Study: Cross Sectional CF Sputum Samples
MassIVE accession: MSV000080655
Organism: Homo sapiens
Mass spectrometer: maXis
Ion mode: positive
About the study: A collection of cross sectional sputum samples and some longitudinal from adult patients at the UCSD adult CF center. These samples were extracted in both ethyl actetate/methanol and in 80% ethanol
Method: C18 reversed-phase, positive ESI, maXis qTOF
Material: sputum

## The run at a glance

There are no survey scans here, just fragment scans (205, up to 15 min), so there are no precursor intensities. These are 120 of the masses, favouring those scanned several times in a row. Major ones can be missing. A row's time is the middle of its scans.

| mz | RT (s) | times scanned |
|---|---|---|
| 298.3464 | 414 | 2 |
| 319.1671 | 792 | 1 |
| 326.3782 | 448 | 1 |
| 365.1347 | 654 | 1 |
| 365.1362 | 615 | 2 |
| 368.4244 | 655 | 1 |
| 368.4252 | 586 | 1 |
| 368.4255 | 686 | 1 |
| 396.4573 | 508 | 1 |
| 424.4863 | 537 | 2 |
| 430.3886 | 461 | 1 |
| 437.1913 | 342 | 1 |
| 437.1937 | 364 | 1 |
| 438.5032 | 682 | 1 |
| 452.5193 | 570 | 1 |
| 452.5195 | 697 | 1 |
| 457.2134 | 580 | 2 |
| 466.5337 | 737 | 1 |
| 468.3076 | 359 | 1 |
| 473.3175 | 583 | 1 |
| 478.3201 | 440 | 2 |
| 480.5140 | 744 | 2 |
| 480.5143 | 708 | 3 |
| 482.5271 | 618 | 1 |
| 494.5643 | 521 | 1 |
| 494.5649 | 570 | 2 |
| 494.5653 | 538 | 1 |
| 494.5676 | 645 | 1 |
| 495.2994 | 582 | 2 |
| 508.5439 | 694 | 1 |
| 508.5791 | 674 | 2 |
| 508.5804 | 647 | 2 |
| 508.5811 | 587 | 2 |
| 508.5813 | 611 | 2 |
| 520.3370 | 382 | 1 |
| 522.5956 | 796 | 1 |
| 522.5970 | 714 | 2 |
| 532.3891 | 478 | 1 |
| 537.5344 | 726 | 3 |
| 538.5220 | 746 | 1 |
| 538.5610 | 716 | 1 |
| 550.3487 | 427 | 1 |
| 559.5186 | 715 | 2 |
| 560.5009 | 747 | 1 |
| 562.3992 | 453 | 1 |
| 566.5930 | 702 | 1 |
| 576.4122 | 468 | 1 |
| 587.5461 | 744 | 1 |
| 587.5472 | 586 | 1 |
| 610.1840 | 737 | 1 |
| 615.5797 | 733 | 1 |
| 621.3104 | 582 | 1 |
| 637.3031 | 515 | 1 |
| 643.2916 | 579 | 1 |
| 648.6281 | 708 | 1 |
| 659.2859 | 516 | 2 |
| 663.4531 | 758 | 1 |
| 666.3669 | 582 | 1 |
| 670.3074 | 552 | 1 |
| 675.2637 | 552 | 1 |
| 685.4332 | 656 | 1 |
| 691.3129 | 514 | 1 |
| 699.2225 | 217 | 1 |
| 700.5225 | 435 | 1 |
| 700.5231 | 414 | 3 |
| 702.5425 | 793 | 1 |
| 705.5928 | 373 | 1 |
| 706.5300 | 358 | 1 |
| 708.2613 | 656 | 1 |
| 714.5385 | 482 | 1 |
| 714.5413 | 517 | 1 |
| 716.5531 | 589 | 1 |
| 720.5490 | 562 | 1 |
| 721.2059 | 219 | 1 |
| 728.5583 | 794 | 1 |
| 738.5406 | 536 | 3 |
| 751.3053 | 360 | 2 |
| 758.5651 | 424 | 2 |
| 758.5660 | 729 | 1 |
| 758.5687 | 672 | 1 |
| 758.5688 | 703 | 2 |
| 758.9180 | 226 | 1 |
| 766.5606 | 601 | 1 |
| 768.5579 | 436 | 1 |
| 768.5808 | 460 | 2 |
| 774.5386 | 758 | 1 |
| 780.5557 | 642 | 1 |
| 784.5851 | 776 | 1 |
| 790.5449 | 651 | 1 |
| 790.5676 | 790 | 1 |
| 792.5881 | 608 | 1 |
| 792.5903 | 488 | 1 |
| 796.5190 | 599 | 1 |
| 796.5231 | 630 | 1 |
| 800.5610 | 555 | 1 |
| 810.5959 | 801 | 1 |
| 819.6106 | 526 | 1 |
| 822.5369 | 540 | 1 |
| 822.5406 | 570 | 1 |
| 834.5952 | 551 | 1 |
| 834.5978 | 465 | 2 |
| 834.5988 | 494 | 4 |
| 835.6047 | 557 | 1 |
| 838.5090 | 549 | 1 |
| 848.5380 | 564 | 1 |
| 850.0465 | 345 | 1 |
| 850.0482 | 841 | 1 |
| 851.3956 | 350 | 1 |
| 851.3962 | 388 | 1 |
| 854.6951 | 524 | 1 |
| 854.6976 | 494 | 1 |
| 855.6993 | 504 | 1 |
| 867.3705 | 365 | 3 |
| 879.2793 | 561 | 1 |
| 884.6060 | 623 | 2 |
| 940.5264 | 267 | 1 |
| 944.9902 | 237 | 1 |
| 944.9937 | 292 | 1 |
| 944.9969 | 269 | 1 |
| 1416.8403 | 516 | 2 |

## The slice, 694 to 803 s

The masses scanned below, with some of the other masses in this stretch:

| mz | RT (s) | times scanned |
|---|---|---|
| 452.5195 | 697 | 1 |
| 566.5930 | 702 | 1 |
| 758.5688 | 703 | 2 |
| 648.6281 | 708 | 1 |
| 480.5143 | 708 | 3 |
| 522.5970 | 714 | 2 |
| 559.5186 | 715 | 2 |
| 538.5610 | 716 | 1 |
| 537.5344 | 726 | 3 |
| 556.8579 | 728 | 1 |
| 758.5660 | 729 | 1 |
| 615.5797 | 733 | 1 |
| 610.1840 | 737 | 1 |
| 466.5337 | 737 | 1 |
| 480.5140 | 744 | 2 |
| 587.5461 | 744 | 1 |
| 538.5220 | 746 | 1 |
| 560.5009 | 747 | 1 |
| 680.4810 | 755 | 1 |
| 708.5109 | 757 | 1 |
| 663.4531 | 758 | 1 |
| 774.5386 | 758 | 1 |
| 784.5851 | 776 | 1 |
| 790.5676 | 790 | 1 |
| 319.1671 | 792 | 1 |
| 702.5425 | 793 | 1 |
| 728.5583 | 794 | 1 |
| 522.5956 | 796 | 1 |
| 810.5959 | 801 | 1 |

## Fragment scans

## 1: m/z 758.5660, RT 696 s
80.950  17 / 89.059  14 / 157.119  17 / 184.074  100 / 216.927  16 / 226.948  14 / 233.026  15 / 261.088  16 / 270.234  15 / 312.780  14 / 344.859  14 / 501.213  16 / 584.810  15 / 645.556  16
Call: Level 3: PC 34:2 | C42H80NO8P | [M+H]+. Sum composition; the individual chains are not resolved.
Assigned peaks: m/z 645.556 C38H78O5P+ (C4H3NO3 lost) | m/z 261.088 C11H18O5P+

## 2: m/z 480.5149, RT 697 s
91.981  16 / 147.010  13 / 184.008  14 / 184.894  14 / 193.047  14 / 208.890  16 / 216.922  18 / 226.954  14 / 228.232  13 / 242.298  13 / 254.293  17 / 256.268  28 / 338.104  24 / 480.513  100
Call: Ion formula probably C32H66NO+. A better scan would help confirm this. Some main peaks are unassigned, so the spectrum may be mixed.

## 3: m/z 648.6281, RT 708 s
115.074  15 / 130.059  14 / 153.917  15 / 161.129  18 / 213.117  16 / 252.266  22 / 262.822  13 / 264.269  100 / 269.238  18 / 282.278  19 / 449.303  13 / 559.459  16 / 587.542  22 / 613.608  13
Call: [M+H]+ of Cer 18:1;O2/24:1, C42H81NO3 (rule-based lipid annotation).
Assigned peaks: m/z 282.278 C18H36NO+ | m/z 264.269 C18H34N+

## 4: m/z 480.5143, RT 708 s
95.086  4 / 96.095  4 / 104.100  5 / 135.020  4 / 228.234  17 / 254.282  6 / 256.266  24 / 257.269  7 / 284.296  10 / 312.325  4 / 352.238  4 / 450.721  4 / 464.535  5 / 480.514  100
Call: Ion formula probably C32H66NO+. A better scan would help confirm this.

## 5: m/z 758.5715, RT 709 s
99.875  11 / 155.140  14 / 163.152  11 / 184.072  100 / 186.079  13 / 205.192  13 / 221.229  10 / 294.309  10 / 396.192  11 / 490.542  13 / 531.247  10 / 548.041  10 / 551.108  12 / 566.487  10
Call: PC 34:2, C42H80NO8P, [M+H]+; phosphatidylcholine by its class-specific fragments. Only the total of carbons and double bonds is known.
Assigned peaks: m/z 566.487 C31H69NO5P+ (C11H12O3 lost) | m/z 396.192 C20H31NO5P+

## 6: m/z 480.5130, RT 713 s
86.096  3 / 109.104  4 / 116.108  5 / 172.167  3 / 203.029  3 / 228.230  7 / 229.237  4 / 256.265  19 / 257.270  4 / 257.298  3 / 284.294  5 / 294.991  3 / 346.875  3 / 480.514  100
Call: Ion formula probably C32H66NO+.

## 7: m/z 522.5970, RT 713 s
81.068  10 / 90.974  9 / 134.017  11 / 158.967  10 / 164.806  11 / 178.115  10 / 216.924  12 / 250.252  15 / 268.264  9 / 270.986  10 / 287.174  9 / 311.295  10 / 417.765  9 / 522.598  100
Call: Ion formula probably C36H76N+.

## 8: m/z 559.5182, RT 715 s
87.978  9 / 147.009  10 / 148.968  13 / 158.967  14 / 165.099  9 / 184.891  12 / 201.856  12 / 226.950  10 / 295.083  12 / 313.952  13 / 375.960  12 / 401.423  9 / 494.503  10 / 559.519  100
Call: Ion formula probably C34H68N2NaO2+. This ion alone may not settle the call.

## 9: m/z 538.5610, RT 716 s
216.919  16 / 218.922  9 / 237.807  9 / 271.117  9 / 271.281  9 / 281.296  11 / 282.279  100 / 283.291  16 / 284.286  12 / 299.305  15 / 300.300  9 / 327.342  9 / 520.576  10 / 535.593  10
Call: Unknown.

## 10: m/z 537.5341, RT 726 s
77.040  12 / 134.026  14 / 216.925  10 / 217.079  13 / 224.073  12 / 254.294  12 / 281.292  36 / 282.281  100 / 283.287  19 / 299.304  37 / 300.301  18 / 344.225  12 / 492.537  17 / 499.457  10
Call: Ion formula probably C34H69N2O2+. Confidence 0.65. Class: Fatty Acyls.
Assigned peaks: m/z 299.304 C18H39N2O+ | m/z 282.281 C18H36NO+
Possible structures for C34H68N2O2 [M+H]+ (probability): N-[2-(hexadecanoylamino)ethyl]hexadecanamide, CCCCCCCCCCCCCCCC(=O)NCCNC(=O)CCCCCCCCCCCCCCC 38% | 2-hexyl-N-[2-(2-hexyldecanoylamino)ethyl]decanamide, CCCCCCCCC(CCCCCC)C(=O)NCCNC(=O)C(CCCCCC)CCCCCCCC 3% | something else 59%

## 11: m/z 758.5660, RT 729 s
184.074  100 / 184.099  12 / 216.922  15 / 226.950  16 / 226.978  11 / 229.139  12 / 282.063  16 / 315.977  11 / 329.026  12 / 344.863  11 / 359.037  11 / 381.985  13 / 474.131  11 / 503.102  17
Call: Lipid: PC 34:2 (C42H80NO8P, [M+H]+).

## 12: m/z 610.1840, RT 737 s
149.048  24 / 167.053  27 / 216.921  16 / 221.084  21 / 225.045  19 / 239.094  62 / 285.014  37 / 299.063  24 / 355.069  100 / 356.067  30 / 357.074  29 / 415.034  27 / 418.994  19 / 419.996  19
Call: Likely siloxane background ion. A better scan would help confirm this. Confidence 0.93.

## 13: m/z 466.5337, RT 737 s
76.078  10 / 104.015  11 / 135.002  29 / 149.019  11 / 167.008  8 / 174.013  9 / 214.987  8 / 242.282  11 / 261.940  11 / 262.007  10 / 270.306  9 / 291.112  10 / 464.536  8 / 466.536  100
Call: Ion formula probably C32H68N+.

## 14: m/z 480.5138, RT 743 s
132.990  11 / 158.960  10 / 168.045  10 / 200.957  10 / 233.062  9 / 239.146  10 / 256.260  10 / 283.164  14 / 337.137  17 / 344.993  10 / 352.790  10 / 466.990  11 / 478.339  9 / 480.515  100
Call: Ion formula probably C32H66NO+. A better scan would help confirm this.

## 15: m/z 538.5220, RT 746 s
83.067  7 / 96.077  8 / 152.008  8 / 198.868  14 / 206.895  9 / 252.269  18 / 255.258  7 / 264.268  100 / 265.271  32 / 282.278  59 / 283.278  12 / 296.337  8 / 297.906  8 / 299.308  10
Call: Tentatively the lipid Cer 34:1;O2 (C34H67NO3, [M+H]+). Confidence 0.57.
Assigned peaks: m/z 282.278 C18H36NO+ | m/z 264.268 C18H34N+ | m/z 252.269 C17H34N+

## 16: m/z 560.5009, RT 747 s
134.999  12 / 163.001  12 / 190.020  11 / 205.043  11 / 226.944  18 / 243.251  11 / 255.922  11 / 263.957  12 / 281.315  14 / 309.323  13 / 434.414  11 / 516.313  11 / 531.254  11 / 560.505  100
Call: Appears at about the same time as scan 15, and the two masses fit one molecule, C34H67NO3, as [M+H]+ there and [M+Na]+ here. So this ion is probably C34H67NNaO3+.

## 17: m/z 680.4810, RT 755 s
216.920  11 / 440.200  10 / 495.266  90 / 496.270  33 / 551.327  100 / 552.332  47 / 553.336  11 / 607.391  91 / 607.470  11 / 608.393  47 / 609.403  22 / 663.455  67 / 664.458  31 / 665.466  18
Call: [M+NH4]+ of C42H63O4P, probably Tris(2,4-di-tert-butylphenyl)phosphate, CC(C)(C)c1ccc(OP(=O)(Oc2ccc(C(C)(C)C)cc2C(C)(C)C)Oc2ccc(C(C)(C)C)cc2C(C)(C)C)c(C(C)(C)C)c1. Confidence 0.80.
Assigned peaks: m/z 663.455 C42H64O4P+ (NH3 lost) | m/z 609.403 C38H58O4P+ (C4H9N lost) | m/z 607.391 C38H56O4P+ (C4H11N lost) | m/z 551.327 C34H48O4P+ (C8H19N lost) | m/z 495.266 C30H40O4P+ (C12H27N lost) | m/z 440.200 C25H31NO4P+
Possible structures for C42H63O4P [M+NH4]+ (probability): Tris(2,4-di-tert-butylphenyl)phosphate, CC(C)(C)c1ccc(OP(=O)(Oc2ccc(C(C)(C)C)cc2C(C)(C)C)Oc2ccc(C(C)(C)C)cc2C(C)(C)C)c(C(C)(C)C)c1 80% | something else 20%

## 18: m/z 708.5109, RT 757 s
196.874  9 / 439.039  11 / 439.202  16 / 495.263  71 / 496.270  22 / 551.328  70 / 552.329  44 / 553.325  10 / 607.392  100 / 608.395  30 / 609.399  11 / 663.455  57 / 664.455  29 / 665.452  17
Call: Candidate ion formulas, none certain: C37H76NO7P2+ 0.12. Precursor loses C2H7N to 663.455.

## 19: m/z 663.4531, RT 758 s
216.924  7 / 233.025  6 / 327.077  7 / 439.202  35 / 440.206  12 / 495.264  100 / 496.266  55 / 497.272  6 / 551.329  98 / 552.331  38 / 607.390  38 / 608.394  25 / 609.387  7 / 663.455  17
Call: Elutes with scan 17, and the two masses fit one molecule, C42H63O4P, as [M+NH4]+ there and [M+H]+ here. [M+H]+ of C42H63O4P, probably Tris(2,4-di-tert-butylphenyl)phosphate, CC(C)(C)c1ccc(OP(=O)(Oc2ccc(C(C)(C)C)cc2C(C)(C)C)Oc2ccc(C(C)(C)C)cc2C(C)(C)C)c(C(C)(C)C)c1. Confidence 0.81.
Assigned peaks: m/z 663.455 C42H64O4P+ (precursor) | m/z 607.390 C38H56O4P+ (C4H8 lost) | m/z 551.329 C34H48O4P+ (C8H16 lost) | m/z 495.264 C30H40O4P+ (C12H24 lost) | m/z 439.202 C26H32O4P+ | m/z 327.077 C18H16O4P+
Possible structures for C42H63O4P [M+H]+ (probability): Tris(2,4-di-tert-butylphenyl)phosphate, CC(C)(C)c1ccc(OP(=O)(Oc2ccc(C(C)(C)C)cc2C(C)(C)C)Oc2ccc(C(C)(C)C)cc2C(C)(C)C)c(C(C)(C)C)c1 81% | something else 19%

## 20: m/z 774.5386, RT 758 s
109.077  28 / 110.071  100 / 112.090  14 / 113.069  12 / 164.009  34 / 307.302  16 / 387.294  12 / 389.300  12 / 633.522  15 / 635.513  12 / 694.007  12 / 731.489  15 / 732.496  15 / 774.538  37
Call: Ion formula probably C43H78NNaO7P+. The call may need more than this one scan. Confidence 0.66.
Assigned peaks: m/z 774.538 C43H78NNaO7P+ (precursor) | m/z 732.496 C40H72NNaO7P+ (C3H6 lost) | m/z 731.489 C40H71NNaO7P+• | m/z 389.300 C23H42NaO3+ | m/z 387.294 C28H37N+• | m/z 164.009 C2H8NNaO4P+

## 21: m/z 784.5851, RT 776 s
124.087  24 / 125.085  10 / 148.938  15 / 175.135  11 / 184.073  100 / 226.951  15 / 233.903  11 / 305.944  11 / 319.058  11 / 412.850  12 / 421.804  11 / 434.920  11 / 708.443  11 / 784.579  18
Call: Ion C44H83NO8P+, likely [M+H]+ of C44H82NO8P; structure open. Some main peaks are unassigned, so the spectrum may be mixed.

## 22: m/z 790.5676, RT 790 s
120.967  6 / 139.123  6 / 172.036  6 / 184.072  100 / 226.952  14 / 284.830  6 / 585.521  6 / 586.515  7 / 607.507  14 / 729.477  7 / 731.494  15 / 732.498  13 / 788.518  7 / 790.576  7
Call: Ion formula probably C44H82NNaO7P+. This ion alone may not settle the call. Confidence 0.72.
Assigned peaks: m/z 790.576 C44H82NNaO7P+ (precursor) | m/z 732.498 C40H72NNaO7P+ (C4H10 lost) | m/z 731.494 C41H73NaO7P+ (C3H9N lost)

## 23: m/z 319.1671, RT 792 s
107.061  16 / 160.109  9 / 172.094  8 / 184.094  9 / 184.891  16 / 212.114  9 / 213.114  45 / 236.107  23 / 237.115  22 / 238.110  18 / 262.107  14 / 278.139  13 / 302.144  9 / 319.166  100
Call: Candidate ion formulas, none certain: C17H23N2O4+ 0.18.

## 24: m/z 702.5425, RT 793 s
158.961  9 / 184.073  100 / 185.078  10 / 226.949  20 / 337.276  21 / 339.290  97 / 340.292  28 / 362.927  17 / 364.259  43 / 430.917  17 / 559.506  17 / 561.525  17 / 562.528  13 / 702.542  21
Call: Ion formula probably C39H77NO7P+. Confidence 0.88. Class: Glycerophospholipids.
Assigned peaks: m/z 702.542 C39H77NO7P+ (precursor) | m/z 562.528 C33H73NO3P+ (C6H4O4 lost) | m/z 561.525 C37H69O3+ (C2H8NO4P lost) | m/z 559.506 C37H67O3+ | m/z 364.259 C18H39NO4P+ | m/z 339.290 C21H39O3+ | m/z 337.276 C24H35N+•

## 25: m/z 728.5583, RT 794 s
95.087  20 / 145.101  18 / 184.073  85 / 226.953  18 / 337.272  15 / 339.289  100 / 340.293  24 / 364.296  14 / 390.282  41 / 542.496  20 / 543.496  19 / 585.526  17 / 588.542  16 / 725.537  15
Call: Ion formula probably C41H79NO7P+. Confidence 0.75.
Assigned peaks: m/z 585.526 C39H69O3+ | m/z 542.496 C36H64NO2+ | m/z 364.296 C19H43NO3P+ | m/z 339.289 C21H39O3+ | m/z 337.272 C21H37O3+ | m/z 145.101 C11H13+ | m/z 95.087 C7H11+

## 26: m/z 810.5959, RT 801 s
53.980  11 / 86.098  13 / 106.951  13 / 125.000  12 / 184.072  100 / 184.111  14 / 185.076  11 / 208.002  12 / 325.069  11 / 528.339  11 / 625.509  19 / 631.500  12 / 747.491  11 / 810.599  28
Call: Fragments are those of a phosphatidylcholine. Mass fits PC 38:4, C46H84NO8P, as [M+H]+.
Assigned peaks: m/z 810.599 C46H85NO8P+ (precursor) | m/z 625.509 C40H67NO4+• | m/z 184.111 C13H14N+ | m/z 125.000 C2H6O4P+

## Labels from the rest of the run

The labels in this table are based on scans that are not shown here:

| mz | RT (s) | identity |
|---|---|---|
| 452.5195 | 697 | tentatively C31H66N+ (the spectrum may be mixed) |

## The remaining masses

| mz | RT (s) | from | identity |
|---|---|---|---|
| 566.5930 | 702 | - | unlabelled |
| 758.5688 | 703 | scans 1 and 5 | PC 34:2, C42H80NO8P [M+H]+ |
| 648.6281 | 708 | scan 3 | Cer 18:1;O2/24:1, C42H81NO3 [M+H]+ |
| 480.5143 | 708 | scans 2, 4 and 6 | tentatively C32H66NO+ (the spectrum may be mixed) |
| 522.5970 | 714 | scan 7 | tentatively C36H76N+ |
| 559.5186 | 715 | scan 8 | tentatively C34H68N2NaO2+ |
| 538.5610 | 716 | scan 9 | unlabelled |
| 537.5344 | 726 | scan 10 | tentatively C34H69N2O2+ |
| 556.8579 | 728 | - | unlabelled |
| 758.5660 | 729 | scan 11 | PC 34:2, C42H80NO8P [M+H]+ |
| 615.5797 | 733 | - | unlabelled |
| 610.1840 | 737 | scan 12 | probably a siloxane background ion |
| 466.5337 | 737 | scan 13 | tentatively C32H68N+ |
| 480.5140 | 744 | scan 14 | tentatively C32H66NO+ |
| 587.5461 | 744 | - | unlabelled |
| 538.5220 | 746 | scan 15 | tentatively Cer 34:1;O2, C34H67NO3 [M+H]+ |
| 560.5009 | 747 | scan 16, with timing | probably [M+Na]+ of the molecule that gives 538.5220 (tentatively Cer 34:1;O2) |
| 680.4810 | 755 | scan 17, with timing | probably [M+NH4]+ of the molecule that gives 663.4531 (likely Tris(2,4-di-tert-butylphenyl)phosphate), usually a lab contaminant |
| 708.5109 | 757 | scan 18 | unlabelled |
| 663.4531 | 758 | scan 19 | likely Tris(2,4-di-tert-butylphenyl)phosphate, C42H63O4P [M+H]+, usually a lab contaminant |
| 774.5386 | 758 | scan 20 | tentatively C43H78NNaO7P+ |
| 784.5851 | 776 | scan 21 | probably C44H82NO8P [M+H]+ (the spectrum may be mixed) |
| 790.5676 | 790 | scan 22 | tentatively C44H82NNaO7P+ |
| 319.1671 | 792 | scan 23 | unlabelled |
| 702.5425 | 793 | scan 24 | tentatively C39H77NO7P+ |
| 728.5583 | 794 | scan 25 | tentatively C41H79NO7P+ |
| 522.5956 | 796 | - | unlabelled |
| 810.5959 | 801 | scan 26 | PC 38:4, C46H84NO8P [M+H]+ |

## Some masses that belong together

- At 746 s, 2 masses probably come from one molecule, tentatively Cer 34:1;O2 (C34H67NO3): 538.5220 [M+H]+ and 560.5009 [M+Na]+.
- At 758 s, 2 masses probably come from one molecule, likely Tris(2,4-di-tert-butylphenyl)phosphate (C42H63O4P), usually a lab contaminant: 663.4531 [M+H]+ and 680.4810 [M+NH4]+.